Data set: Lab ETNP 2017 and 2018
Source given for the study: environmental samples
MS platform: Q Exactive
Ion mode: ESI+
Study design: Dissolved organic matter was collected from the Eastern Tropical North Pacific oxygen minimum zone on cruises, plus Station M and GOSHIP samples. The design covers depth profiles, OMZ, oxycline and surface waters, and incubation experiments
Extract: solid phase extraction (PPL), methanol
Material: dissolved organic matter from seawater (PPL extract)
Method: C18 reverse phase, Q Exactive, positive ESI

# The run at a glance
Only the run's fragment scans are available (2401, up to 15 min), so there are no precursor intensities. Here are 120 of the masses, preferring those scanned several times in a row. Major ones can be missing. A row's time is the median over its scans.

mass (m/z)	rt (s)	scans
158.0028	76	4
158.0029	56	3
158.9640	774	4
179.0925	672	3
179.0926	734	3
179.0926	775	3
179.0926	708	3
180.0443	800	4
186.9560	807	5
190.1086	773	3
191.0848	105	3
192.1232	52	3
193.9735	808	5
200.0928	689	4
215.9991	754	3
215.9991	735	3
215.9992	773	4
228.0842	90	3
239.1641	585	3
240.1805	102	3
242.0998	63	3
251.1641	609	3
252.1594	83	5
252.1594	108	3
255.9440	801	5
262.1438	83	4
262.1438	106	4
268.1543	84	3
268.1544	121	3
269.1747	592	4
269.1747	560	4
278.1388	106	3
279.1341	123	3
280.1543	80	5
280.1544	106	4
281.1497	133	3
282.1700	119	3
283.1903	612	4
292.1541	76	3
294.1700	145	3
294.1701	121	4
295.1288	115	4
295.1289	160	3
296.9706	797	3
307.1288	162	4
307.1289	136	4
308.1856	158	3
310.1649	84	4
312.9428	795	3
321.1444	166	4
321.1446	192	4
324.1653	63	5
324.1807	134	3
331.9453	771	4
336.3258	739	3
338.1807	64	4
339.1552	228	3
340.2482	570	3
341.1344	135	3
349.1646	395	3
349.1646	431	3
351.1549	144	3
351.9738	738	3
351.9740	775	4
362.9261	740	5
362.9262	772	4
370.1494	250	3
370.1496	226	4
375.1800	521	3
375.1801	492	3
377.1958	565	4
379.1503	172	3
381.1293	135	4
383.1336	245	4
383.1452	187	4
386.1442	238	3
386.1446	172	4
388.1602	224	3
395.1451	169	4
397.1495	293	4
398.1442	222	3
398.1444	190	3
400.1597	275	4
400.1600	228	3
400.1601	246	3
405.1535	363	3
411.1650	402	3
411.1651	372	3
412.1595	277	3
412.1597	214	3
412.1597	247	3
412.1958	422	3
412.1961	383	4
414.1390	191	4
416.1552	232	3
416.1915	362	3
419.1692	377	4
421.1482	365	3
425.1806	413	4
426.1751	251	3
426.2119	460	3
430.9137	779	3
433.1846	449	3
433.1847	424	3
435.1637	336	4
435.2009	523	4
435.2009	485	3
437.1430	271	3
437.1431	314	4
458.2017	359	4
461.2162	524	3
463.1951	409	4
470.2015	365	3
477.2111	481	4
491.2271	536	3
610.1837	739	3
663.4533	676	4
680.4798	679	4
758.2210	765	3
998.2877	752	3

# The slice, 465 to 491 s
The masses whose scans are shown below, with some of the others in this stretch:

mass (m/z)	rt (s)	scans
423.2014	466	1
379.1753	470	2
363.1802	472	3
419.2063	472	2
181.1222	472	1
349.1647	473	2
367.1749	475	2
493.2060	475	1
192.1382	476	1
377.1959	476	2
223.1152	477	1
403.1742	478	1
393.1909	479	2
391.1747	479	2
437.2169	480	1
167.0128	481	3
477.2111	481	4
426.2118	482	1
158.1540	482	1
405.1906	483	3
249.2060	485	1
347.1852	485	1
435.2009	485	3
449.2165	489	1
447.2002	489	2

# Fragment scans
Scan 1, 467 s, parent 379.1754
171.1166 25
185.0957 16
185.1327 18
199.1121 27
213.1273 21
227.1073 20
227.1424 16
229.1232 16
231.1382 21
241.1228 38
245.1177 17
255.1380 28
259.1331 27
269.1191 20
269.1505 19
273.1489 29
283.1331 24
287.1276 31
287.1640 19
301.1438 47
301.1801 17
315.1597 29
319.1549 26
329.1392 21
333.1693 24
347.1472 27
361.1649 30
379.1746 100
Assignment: Ion C20H27O7+, likely [M+H]+ of C20H26O7; structure open. Confidence 0.90.
Peaks:
  379.1746 precursor
  361.1649 C20H25O6+ (H2O lost)
  333.1693 C19H25O5+ (CH2O2 lost)
  329.1392 C19H21O5+
  319.1549 C18H23O5+ (C2H4O2 lost)
  315.1597 C19H23O4+ (CH2O2 + H2O lost)
  301.1801 C19H25O3+ (CH2O4 lost)
  301.1438 C18H21O4+ (C2H6O3 lost)
  287.1640 C18H23O3+ (C2H4O4 lost)
  287.1276 C17H19O4+ (C3H8O3 lost)
  283.1331 C18H19O3+
  273.1489 C17H21O3+
  259.1331 C16H19O3+
  255.1380 C17H19O2+
  245.1177 C15H17O3+
  241.1228 C16H17O2+
  231.1382 C15H19O2+
  229.1232 C15H17O2+
  227.1424 C16H19O+
  227.1073 C15H15O2+
  213.1273 C15H17O+
  199.1121 C14H15O+
  185.1327 C14H17+
  185.0957 C13H13O+
  171.1166 C13H15+

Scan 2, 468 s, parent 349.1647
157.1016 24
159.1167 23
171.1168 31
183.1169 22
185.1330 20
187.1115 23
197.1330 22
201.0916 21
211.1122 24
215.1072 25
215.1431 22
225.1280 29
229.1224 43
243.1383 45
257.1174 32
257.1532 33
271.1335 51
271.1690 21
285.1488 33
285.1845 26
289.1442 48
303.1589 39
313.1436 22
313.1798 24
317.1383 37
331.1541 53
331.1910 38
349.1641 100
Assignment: The ion is C19H25O6+. Confidence 1.00.
Peaks:
  349.1641 precursor
  331.1541 C19H23O5+ (H2O lost)
  317.1383 C18H21O5+ (CH4O lost)
  313.1436 C19H21O4+ (2 H2O lost)
  303.1589 C18H23O4+ (CH2O2 lost)
  289.1442 C17H21O4+ (C2H4O2 lost)
  285.1488 C18H21O3+ (CH2O2 + H2O lost)
  271.1690 C18H23O2+ (CH2O4 lost)
  271.1335 C17H19O3+ (C2H6O3 lost)
  257.1532 C17H21O2+ (C2H4O4 lost)
  257.1174 C16H17O3+ (C3H8O3 lost)
  243.1383 C16H19O2+
  229.1224 C15H17O2+
  225.1280 C16H17O+
  215.1431 C15H19O+
  215.1072 C14H15O2+
  211.1122 C15H15O+
  201.0916 C13H13O2+
  197.1330 C15H17+
  187.1115 C13H15O+
  185.1330 C14H17+
  183.1169 C14H15+
  171.1168 C13H15+
  159.1167 C12H15+
  157.1016 C12H13+

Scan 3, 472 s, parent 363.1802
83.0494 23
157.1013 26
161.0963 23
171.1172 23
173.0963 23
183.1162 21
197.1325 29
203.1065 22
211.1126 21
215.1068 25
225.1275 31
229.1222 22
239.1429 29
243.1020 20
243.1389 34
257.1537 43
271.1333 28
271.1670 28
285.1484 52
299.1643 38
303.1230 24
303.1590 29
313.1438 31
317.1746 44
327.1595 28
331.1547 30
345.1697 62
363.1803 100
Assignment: Ion C20H27O6+, likely [M+H]+ of C20H26O6; structure open. Confidence 0.90.
Peaks:
  363.1803 precursor
  345.1697 C20H25O5+ (H2O lost)
  331.1547 C19H23O5+ (CH4O lost)
  327.1595 C20H23O4+ (2 H2O lost)
  317.1746 C19H25O4+ (CH2O2 lost)
  313.1438 C19H21O4+
  303.1590 C18H23O4+ (C2H4O2 lost)
  303.1230 C17H19O5+ (C3H8O lost)
  299.1643 C19H23O3+ (CH2O2 + H2O lost)
  285.1484 C18H21O3+ (C2H6O3 lost)
  271.1333 C17H19O3+ (C3H8O3 lost)
  257.1537 C17H21O2+
  243.1389 C16H19O2+
  243.1020 C15H15O3+
  239.1429 C17H19O+
  229.1222 C15H17O2+
  225.1275 C16H17O+
  215.1068 C14H15O2+
  211.1126 C15H15O+
  203.1065 C13H15O2+
  197.1325 C15H17+
  183.1162 C14H15+
  173.0963 C12H13O+
  171.1172 C13H15+
  161.0963 C11H13O+
  157.1013 C12H13+
  83.0494 C5H7O+

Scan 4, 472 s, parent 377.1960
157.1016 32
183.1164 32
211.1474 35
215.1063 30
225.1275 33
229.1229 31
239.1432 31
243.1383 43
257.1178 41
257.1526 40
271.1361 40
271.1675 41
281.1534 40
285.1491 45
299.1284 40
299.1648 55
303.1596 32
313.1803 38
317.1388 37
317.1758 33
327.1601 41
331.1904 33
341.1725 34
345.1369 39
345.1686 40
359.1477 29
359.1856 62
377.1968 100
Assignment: Ion C21H29O6+, likely [M+H]+ of C21H28O6; structure open. Confidence 0.88.
Peaks:
  377.1968 precursor
  359.1856 C21H27O5+ (H2O lost)
  331.1904 C20H27O4+ (CH2O2 lost)
  327.1601 C20H23O4+
  317.1388 C18H21O5+ (C3H8O lost)
  313.1803 C20H25O3+ (CH2O2 + H2O lost)
  303.1596 C18H23O4+ (C3H6O2 lost)
  299.1648 C19H23O3+ (C2H6O3 lost)
  299.1284 C18H19O4+
  285.1491 C18H21O3+ (C3H8O3 lost)
  281.1534 C19H21O2+
  257.1178 C16H17O3+
  243.1383 C16H19O2+
  239.1432 C17H19O+
  229.1229 C15H17O2+
  225.1275 C16H17O+
  215.1063 C14H15O2+
  211.1474 C16H19+
  183.1164 C14H15+
  157.1016 C12H13+

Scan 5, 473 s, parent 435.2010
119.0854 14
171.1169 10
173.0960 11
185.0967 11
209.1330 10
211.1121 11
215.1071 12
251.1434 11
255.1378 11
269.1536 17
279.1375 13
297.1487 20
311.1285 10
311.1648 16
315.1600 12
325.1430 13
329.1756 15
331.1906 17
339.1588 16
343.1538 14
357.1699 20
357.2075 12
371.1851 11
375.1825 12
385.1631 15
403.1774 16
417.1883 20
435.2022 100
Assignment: The ion is C23H31O8+. Confidence 1.00.
Peaks:
  435.2022 precursor
  371.1851 C22H27O5+ (CH2O2 + H2O lost)
  357.1699 C21H25O5+ (C2H6O3 lost)
  343.1538 C20H23O5+ (C3H8O3 lost)
  339.1588 C21H23O4+
  331.1906 C20H27O4+
  329.1756 C20H25O4+
  325.1430 C20H21O4+
  315.1600 C19H23O4+
  311.1648 C20H23O3+
  297.1487 C19H21O3+
  269.1536 C18H21O2+
  255.1378 C17H19O2+
  251.1434 C18H19O+
  215.1071 C14H15O2+
  211.1121 C15H15O+
  209.1330 C16H17+
  185.0967 C13H13O+
  173.0960 C12H13O+
  171.1169 C13H15+
  119.0854 C9H11+

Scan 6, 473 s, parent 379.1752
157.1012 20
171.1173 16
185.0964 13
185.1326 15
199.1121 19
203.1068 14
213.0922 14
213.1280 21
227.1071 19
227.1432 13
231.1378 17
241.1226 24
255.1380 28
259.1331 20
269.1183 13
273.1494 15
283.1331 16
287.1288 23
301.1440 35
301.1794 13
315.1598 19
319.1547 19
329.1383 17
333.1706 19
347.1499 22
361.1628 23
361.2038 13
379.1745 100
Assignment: Ion C20H27O7+, likely [M+H]+ of C20H26O7; structure open. Confidence 0.90.
Peaks:
  379.1745 precursor
  347.1499 C19H23O6+ (CH4O lost)
  333.1706 C19H25O5+ (CH2O2 lost)
  329.1383 C19H21O5+
  319.1547 C18H23O5+ (C2H4O2 lost)
  315.1598 C19H23O4+ (CH2O2 + H2O lost)
  301.1794 C19H25O3+ (CH2O4 lost)
  301.1440 C18H21O4+ (C2H6O3 lost)
  287.1288 C17H19O4+ (C3H8O3 lost)
  283.1331 C18H19O3+
  273.1494 C17H21O3+
  259.1331 C16H19O3+
  255.1380 C17H19O2+
  241.1226 C16H17O2+
  231.1378 C15H19O2+
  227.1432 C16H19O+
  227.1071 C15H15O2+
  213.1280 C15H17O+
  203.1068 C13H15O2+
  199.1121 C14H15O+
  185.1326 C14H17+
  185.0964 C13H13O+
  171.1173 C13H15+
  157.1012 C12H13+

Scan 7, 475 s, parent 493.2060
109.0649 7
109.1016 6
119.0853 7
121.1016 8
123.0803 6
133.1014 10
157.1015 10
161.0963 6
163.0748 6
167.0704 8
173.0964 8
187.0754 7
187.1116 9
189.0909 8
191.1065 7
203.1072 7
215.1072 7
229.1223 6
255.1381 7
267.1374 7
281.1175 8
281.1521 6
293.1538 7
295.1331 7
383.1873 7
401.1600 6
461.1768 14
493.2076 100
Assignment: Ion formula probably C25H33O10+. A better scan would help confirm this. Confidence 0.80.
Peaks:
  493.2076 precursor
  401.1600 C22H25O7+ (C3H8O3 lost)
  295.1331 C19H19O3+
  293.1538 C20H21O2+
  281.1175 C18H17O3+
  267.1374 C18H19O2+
  255.1381 C17H19O2+
  229.1223 C15H17O2+
  215.1072 C14H15O2+
  203.1072 C13H15O2+
  191.1065 C12H15O2+
  189.0909 C12H13O2+
  187.1116 C13H15O+
  187.0754 C12H11O2+
  173.0964 C12H13O+
  167.0704 C9H11O3+
  163.0748 C10H11O2+
  161.0963 C11H13O+
  157.1015 C12H13+
  133.1014 C10H13+
  123.0803 C8H11O+
  121.1016 C9H13+
  119.0853 C9H11+
  109.1016 C8H13+
  109.0649 C7H9O+

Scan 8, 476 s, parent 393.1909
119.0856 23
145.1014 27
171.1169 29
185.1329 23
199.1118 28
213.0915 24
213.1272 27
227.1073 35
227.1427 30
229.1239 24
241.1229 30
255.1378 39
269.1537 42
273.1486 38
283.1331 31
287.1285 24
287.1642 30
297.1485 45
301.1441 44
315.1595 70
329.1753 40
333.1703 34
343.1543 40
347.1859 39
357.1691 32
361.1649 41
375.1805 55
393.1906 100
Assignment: Ion C21H29O7+, likely [M+H]+ of C21H28O7; structure open. Confidence 0.89.
Peaks:
  393.1906 precursor
  375.1805 C21H27O6+ (H2O lost)
  361.1649 C20H25O6+ (CH4O lost)
  357.1691 C21H25O5+ (2 H2O lost)
  347.1859 C20H27O5+ (CH2O2 lost)
  343.1543 C20H23O5+
  333.1703 C19H25O5+ (C2H4O2 lost)
  329.1753 C20H25O4+ (CH2O2 + H2O lost)
  315.1595 C19H23O4+ (C2H6O3 lost)
  301.1441 C18H21O4+ (C3H8O3 lost)
  297.1485 C19H21O3+
  287.1642 C18H23O3+
  287.1285 C17H19O4+
  283.1331 C18H19O3+
  273.1486 C17H21O3+
  269.1537 C18H21O2+
  255.1378 C17H19O2+
  241.1229 C16H17O2+
  227.1427 C16H19O+
  227.1073 C15H15O2+
  213.1272 C15H17O+
  213.0915 C14H13O2+
  199.1118 C14H15O+
  185.1329 C14H17+
  171.1169 C13H15+
  145.1014 C11H13+
  119.0856 C9H11+

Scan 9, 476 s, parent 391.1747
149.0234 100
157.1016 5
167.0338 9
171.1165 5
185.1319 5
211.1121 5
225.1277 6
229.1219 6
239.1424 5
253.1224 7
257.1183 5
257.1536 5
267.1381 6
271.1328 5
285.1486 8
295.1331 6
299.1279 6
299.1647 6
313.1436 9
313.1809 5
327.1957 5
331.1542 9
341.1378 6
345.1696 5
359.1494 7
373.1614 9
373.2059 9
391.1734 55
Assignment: The ion is C21H27O7+. Confidence 0.99.
Peaks:
  391.1734 precursor
  359.1494 C20H23O6+ (CH4O lost)
  345.1696 C20H25O5+ (CH2O2 lost)
  341.1378 C20H21O5+
  331.1542 C19H23O5+ (C2H4O2 lost)
  313.1436 C19H21O4+ (C2H6O3 lost)
  299.1647 C19H23O3+ (C2H4O4 lost)
  299.1279 C18H19O4+ (C3H8O3 lost)
  295.1331 C19H19O3+
  285.1486 C18H21O3+
  271.1328 C17H19O3+
  267.1381 C18H19O2+
  257.1536 C17H21O2+
  253.1224 C17H17O2+
  239.1424 C17H19O+
  229.1219 C15H17O2+
  225.1277 C16H17O+
  211.1121 C15H15O+
  185.1319 C14H17+
  171.1165 C13H15+
  167.0338 C8H7O4+
  157.1016 C12H13+
  149.0234 C8H5O3+

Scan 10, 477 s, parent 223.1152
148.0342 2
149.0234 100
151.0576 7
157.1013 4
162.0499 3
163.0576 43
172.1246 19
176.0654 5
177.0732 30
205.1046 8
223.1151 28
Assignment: Ion C13H19OS+, likely [M+H]+ of C13H18OS; structure open.

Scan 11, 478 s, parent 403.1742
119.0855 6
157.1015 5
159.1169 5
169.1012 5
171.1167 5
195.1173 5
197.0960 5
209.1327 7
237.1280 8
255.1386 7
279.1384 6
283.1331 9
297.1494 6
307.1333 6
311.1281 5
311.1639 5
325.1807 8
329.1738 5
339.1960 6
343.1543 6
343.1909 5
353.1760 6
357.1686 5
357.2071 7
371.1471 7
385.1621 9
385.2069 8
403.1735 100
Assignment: Ion formula probably C22H27O7+. A better scan would help confirm this. Confidence 0.71.
Peaks:
  403.1735 precursor
  357.1686 C21H25O5+ (CH2O2 lost)
  343.1543 C20H23O5+ (C2H4O2 lost)
  329.1738 C20H25O4+ (C2H2O3 lost)
  325.1807 C21H25O3+ (CH2O4 lost)
  311.1639 C20H23O3+ (C2H4O4 lost)
  311.1281 C19H19O4+ (C3H8O3 lost)
  307.1333 C20H19O3+
  297.1494 C19H21O3+
  283.1331 C18H19O3+
  279.1384 C19H19O2+
  255.1386 C17H19O2+
  237.1280 C17H17O+
  209.1327 C16H17+
  197.0960 C14H13O+
  195.1173 C15H15+
  171.1167 C13H15+
  169.1012 C13H13+
  159.1169 C12H15+
  157.1015 C12H13+
  119.0855 C9H11+

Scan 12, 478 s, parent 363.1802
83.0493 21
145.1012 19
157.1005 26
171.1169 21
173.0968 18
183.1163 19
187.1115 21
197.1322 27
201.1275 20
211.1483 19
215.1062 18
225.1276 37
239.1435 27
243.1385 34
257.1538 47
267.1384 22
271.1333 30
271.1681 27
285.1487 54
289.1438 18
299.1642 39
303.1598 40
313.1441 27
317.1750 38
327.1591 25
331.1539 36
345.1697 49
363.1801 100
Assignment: The ion is C20H27O6+. Confidence 1.00.
Peaks:
  363.1801 precursor
  345.1697 C20H25O5+ (H2O lost)
  331.1539 C19H23O5+ (CH4O lost)
  327.1591 C20H23O4+ (2 H2O lost)
  317.1750 C19H25O4+ (CH2O2 lost)
  313.1441 C19H21O4+
  303.1598 C18H23O4+ (C2H4O2 lost)
  299.1642 C19H23O3+ (CH2O2 + H2O lost)
  289.1438 C17H21O4+ (C3H6O2 lost)
  285.1487 C18H21O3+ (C2H6O3 lost)
  271.1333 C17H19O3+ (C3H8O3 lost)
  267.1384 C18H19O2+
  257.1538 C17H21O2+
  243.1385 C16H19O2+
  239.1435 C17H19O+
  225.1276 C16H17O+
  215.1062 C14H15O2+
  211.1483 C16H19+
  201.1275 C14H17O+
  197.1322 C15H17+
  187.1115 C13H15O+
  183.1163 C14H15+
  173.0968 C12H13O+
  171.1169 C13H15+
  157.1005 C12H13+
  145.1012 C11H13+
  83.0493 C5H7O+

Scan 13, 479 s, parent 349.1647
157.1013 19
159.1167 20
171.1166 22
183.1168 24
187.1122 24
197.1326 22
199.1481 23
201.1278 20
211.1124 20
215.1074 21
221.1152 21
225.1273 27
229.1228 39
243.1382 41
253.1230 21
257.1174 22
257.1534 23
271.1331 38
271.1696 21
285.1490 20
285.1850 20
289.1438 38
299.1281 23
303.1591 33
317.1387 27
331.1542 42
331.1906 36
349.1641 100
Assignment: The ion is C19H25O6+. Confidence 1.00.
Peaks:
  349.1641 precursor
  331.1542 C19H23O5+ (H2O lost)
  317.1387 C18H21O5+ (CH4O lost)
  303.1591 C18H23O4+ (CH2O2 lost)
  299.1281 C18H19O4+
  289.1438 C17H21O4+ (C2H4O2 lost)
  285.1490 C18H21O3+ (CH2O2 + H2O lost)
  271.1696 C18H23O2+ (CH2O4 lost)
  271.1331 C17H19O3+ (C2H6O3 lost)
  257.1534 C17H21O2+ (C2H4O4 lost)
  257.1174 C16H17O3+ (C3H8O3 lost)
  253.1230 C17H17O2+
  243.1382 C16H19O2+
  229.1228 C15H17O2+
  225.1273 C16H17O+
  215.1074 C14H15O2+
  211.1124 C15H15O+
  201.1278 C14H17O+
  199.1481 C15H19+
  197.1326 C15H17+
  187.1122 C13H15O+
  183.1168 C14H15+
  171.1166 C13H15+
  159.1167 C12H15+
  157.1013 C12H13+

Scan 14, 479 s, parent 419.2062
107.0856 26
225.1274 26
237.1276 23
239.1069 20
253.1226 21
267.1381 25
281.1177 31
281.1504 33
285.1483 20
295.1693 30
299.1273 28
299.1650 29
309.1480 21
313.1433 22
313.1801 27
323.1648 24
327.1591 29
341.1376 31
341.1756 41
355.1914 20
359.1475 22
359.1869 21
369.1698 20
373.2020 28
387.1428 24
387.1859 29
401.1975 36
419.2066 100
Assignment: The ion is C23H31O7+. Confidence 1.00.
Peaks:
  419.2066 precursor
  373.2020 C22H29O5+ (CH2O2 lost)
  369.1698 C22H25O5+
  355.1914 C22H27O4+ (CH2O2 + H2O lost)
  341.1756 C21H25O4+ (C2H6O3 lost)
  341.1376 C20H21O5+
  327.1591 C20H23O4+ (C3H8O3 lost)
  323.1648 C21H23O3+
  313.1801 C20H25O3+
  313.1433 C19H21O4+
  309.1480 C20H21O3+
  299.1650 C19H23O3+
  299.1273 C18H19O4+
  295.1693 C20H23O2+
  285.1483 C18H21O3+
  267.1381 C18H19O2+
  253.1226 C17H17O2+
  239.1069 C16H15O2+
  237.1276 C17H17O+
  225.1274 C16H17O+
  107.0856 C8H11+

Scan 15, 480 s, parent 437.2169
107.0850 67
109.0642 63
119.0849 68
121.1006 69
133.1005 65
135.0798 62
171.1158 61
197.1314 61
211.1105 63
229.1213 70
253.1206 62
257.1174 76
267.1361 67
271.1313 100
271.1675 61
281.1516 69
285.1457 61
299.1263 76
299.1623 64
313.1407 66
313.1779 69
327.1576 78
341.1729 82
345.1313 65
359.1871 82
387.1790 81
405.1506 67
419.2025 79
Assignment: Ion formula probably C23H33O8+.

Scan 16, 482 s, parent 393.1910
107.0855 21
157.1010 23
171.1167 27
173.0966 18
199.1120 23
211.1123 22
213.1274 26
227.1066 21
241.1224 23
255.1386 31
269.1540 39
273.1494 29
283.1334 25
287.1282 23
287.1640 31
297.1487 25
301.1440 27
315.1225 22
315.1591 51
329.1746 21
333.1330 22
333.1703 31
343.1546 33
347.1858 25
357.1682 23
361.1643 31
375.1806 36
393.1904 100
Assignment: Ion C21H29O7+, likely [M+H]+ of C21H28O7; structure open. Confidence 0.88.
Peaks:
  393.1904 precursor
  375.1806 C21H27O6+ (H2O lost)
  361.1643 C20H25O6+ (CH4O lost)
  347.1858 C20H27O5+ (CH2O2 lost)
  343.1546 C20H23O5+
  333.1703 C19H25O5+ (C2H4O2 lost)
  333.1330 C18H21O6+ (C3H8O lost)
  329.1746 C20H25O4+ (CH2O2 + H2O lost)
  315.1591 C19H23O4+ (C2H6O3 lost)
  315.1225 C18H19O5+
  301.1440 C18H21O4+ (C3H8O3 lost)
  297.1487 C19H21O3+
  287.1640 C18H23O3+
  287.1282 C17H19O4+
  283.1334 C18H19O3+
  273.1494 C17H21O3+
  269.1540 C18H21O2+
  255.1386 C17H19O2+
  241.1224 C16H17O2+
  227.1066 C15H15O2+
  213.1274 C15H17O+
  211.1123 C15H15O+
  199.1120 C14H15O+
  173.0966 C12H13O+
  171.1167 C13H15+
  157.1010 C12H13+
  107.0855 C8H11+

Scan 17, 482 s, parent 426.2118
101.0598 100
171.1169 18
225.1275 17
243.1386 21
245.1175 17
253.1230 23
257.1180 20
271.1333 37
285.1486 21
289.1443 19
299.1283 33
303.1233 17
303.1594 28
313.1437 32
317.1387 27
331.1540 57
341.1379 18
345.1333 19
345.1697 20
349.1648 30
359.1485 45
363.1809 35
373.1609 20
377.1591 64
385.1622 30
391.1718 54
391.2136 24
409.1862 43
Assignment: Ion C21H32NO8+, likely [M+NH4]+ of C21H28O8; structure open. Confidence 0.92.
Peaks:
  409.1862 C21H29O8+ (NH3 lost)
  377.1591 C20H25O7+
  363.1809 C20H27O6+ (CH5NO2 lost)
  359.1485 C20H23O6+
  349.1648 C19H25O6+ (C2H7NO2 lost)
  345.1697 C20H25O5+
  345.1333 C19H21O6+
  341.1379 C20H21O5+
  331.1540 C19H23O5+
  317.1387 C18H21O5+
  313.1437 C19H21O4+
  303.1594 C18H23O4+
  299.1283 C18H19O4+
  289.1443 C17H21O4+
  285.1486 C18H21O3+
  245.1175 C15H17O3+
  243.1386 C16H19O2+
  225.1275 C16H17O+
  171.1169 C13H15+
  101.0598 C5H9O2+

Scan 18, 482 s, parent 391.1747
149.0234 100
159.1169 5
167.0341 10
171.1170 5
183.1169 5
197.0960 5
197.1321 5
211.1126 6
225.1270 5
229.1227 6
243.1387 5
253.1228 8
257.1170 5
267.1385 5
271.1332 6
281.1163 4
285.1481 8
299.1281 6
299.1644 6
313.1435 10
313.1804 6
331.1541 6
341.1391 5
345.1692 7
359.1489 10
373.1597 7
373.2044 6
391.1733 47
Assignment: The ion is C21H27O7+. Confidence 1.00.
Peaks:
  391.1733 precursor
  359.1489 C20H23O6+ (CH4O lost)
  345.1692 C20H25O5+ (CH2O2 lost)
  341.1391 C20H21O5+
  331.1541 C19H23O5+ (C2H4O2 lost)
  313.1804 C20H25O3+ (CH2O4 lost)
  313.1435 C19H21O4+ (C2H6O3 lost)
  299.1644 C19H23O3+ (C2H4O4 lost)
  299.1281 C18H19O4+ (C3H8O3 lost)
  285.1481 C18H21O3+
  281.1163 C18H17O3+
  271.1332 C17H19O3+
  267.1385 C18H19O2+
  257.1170 C16H17O3+
  253.1228 C17H17O2+
  243.1387 C16H19O2+
  229.1227 C15H17O2+
  225.1270 C16H17O+
  211.1126 C15H15O+
  197.1321 C15H17+
  197.0960 C14H13O+
  183.1169 C14H15+
  171.1170 C13H15+
  167.0341 C8H7O4+
  159.1169 C12H15+
  149.0234 C8H5O3+

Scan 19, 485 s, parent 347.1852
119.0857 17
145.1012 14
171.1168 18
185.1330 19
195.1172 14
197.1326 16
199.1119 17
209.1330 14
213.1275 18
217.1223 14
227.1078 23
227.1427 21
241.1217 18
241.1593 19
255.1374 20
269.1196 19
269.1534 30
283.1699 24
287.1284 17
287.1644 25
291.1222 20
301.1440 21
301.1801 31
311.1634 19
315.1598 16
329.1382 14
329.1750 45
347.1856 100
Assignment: The ion is C20H27O5+. Confidence 1.00.
Peaks:
  347.1856 precursor
  329.1750 C20H25O4+ (H2O lost)
  315.1598 C19H23O4+ (CH4O lost)
  311.1634 C20H23O3+ (2 H2O lost)
  301.1801 C19H25O3+ (CH2O2 lost)
  301.1440 C18H21O4+ (C2H6O lost)
  291.1222 C16H19O5+ (C4H8 lost)
  287.1644 C18H23O3+ (C2H4O2 lost)
  287.1284 C17H19O4+ (C3H8O lost)
  283.1699 C19H23O2+ (CH2O2 + H2O lost)
  269.1534 C18H21O2+ (C2H6O3 lost)
  255.1374 C17H19O2+ (C3H8O3 lost)
  241.1593 C17H21O+
  241.1217 C16H17O2+
  227.1427 C16H19O+
  217.1223 C14H17O2+
  213.1275 C15H17O+
  209.1330 C16H17+
  199.1119 C14H15O+
  197.1326 C15H17+
  195.1172 C15H15+
  185.1330 C14H17+
  171.1168 C13H15+
  145.1012 C11H13+
  119.0857 C9H11+

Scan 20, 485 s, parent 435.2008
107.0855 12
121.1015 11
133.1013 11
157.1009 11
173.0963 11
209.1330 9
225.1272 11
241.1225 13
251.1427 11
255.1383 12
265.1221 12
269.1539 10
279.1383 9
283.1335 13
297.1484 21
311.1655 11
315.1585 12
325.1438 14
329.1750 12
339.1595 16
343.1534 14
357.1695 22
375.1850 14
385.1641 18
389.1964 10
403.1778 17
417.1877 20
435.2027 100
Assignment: Ion C23H31O8+, likely [M+H]+ of C23H30O8; structure open. Confidence 0.94. Likely class: Prenol lipids.
Peaks:
  435.2027 precursor
  389.1964 C22H29O6+ (CH2O2 lost)
  385.1641 C22H25O6+
  357.1695 C21H25O5+ (C2H6O3 lost)
  343.1534 C20H23O5+ (C3H8O3 lost)
  339.1595 C21H23O4+
  329.1750 C20H25O4+
  325.1438 C20H21O4+
  315.1585 C19H23O4+
  297.1484 C19H21O3+
  283.1335 C18H19O3+
  269.1539 C18H21O2+
  255.1383 C17H19O2+
  251.1427 C18H19O+
  241.1225 C16H17O2+
  225.1272 C16H17O+
  209.1330 C16H17+
  173.0963 C12H13O+
  157.1009 C12H13+
  133.1013 C10H13+
  121.1015 C9H13+
  107.0855 C8H11+

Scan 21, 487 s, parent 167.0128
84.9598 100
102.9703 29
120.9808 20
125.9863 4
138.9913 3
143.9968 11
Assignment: Reads as inorganic or metal-containing ion. Confidence 0.80.

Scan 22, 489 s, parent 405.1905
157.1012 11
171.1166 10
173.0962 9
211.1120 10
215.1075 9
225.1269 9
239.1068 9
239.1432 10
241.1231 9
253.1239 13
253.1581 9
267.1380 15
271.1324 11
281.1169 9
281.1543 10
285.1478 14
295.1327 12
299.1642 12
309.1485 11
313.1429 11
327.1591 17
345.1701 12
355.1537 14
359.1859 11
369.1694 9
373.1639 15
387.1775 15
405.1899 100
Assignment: The ion is C22H29O7+. Confidence 1.00.
Peaks:
  405.1899 precursor
  373.1639 C21H25O6+ (CH4O lost)
  369.1694 C22H25O5+ (2 H2O lost)
  359.1859 C21H27O5+ (CH2O2 lost)
  355.1537 C21H23O5+
  345.1701 C20H25O5+ (C2H4O2 lost)
  327.1591 C20H23O4+ (C2H6O3 lost)
  313.1429 C19H21O4+ (C3H8O3 lost)
  309.1485 C20H21O3+
  299.1642 C19H23O3+
  295.1327 C19H19O3+
  285.1478 C18H21O3+
  281.1543 C19H21O2+
  271.1324 C17H19O3+
  267.1380 C18H19O2+
  253.1581 C18H21O+
  241.1231 C16H17O2+
  239.1432 C17H19O+
  239.1068 C16H15O2+
  225.1269 C16H17O+
  215.1075 C14H15O2+
  211.1120 C15H15O+
  173.0962 C12H13O+
  171.1166 C13H15+
  157.1012 C12H13+

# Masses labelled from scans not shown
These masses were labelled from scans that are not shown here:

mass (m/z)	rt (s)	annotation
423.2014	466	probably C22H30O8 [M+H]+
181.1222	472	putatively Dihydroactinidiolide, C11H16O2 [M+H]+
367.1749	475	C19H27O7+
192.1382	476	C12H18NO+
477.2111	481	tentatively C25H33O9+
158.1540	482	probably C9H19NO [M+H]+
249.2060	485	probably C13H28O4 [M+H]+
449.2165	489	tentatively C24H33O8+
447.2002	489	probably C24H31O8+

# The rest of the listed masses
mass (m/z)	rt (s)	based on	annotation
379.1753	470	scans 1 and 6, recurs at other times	probably C20H26O7 [M+H]+ (perhaps background, or a peak's tail)
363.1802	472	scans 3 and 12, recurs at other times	probably C20H26O6 [M+H]+ (perhaps background, or a peak's tail)
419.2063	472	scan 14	C23H31O7+
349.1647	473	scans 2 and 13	C19H25O6+
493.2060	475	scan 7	tentatively C25H33O10+
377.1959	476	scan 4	probably C21H28O6 [M+H]+
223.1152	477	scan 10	probably C13H18OS [M+H]+
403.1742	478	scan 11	tentatively C22H27O7+
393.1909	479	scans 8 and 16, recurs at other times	probably C21H28O7 [M+H]+ (perhaps background, or a peak's tail)
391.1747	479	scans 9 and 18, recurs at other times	C21H27O7+ (perhaps background, or a peak's tail)
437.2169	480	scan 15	tentatively C23H33O8+
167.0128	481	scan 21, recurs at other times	probably an inorganic or metal-containing ion (perhaps background, or a peak's tail)
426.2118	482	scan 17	probably C21H28O8 [M+NH4]+
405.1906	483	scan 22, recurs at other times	C22H29O7+ (perhaps background, or a peak's tail)
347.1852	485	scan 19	C20H27O5+
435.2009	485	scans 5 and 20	probably C23H30O8 [M+H]+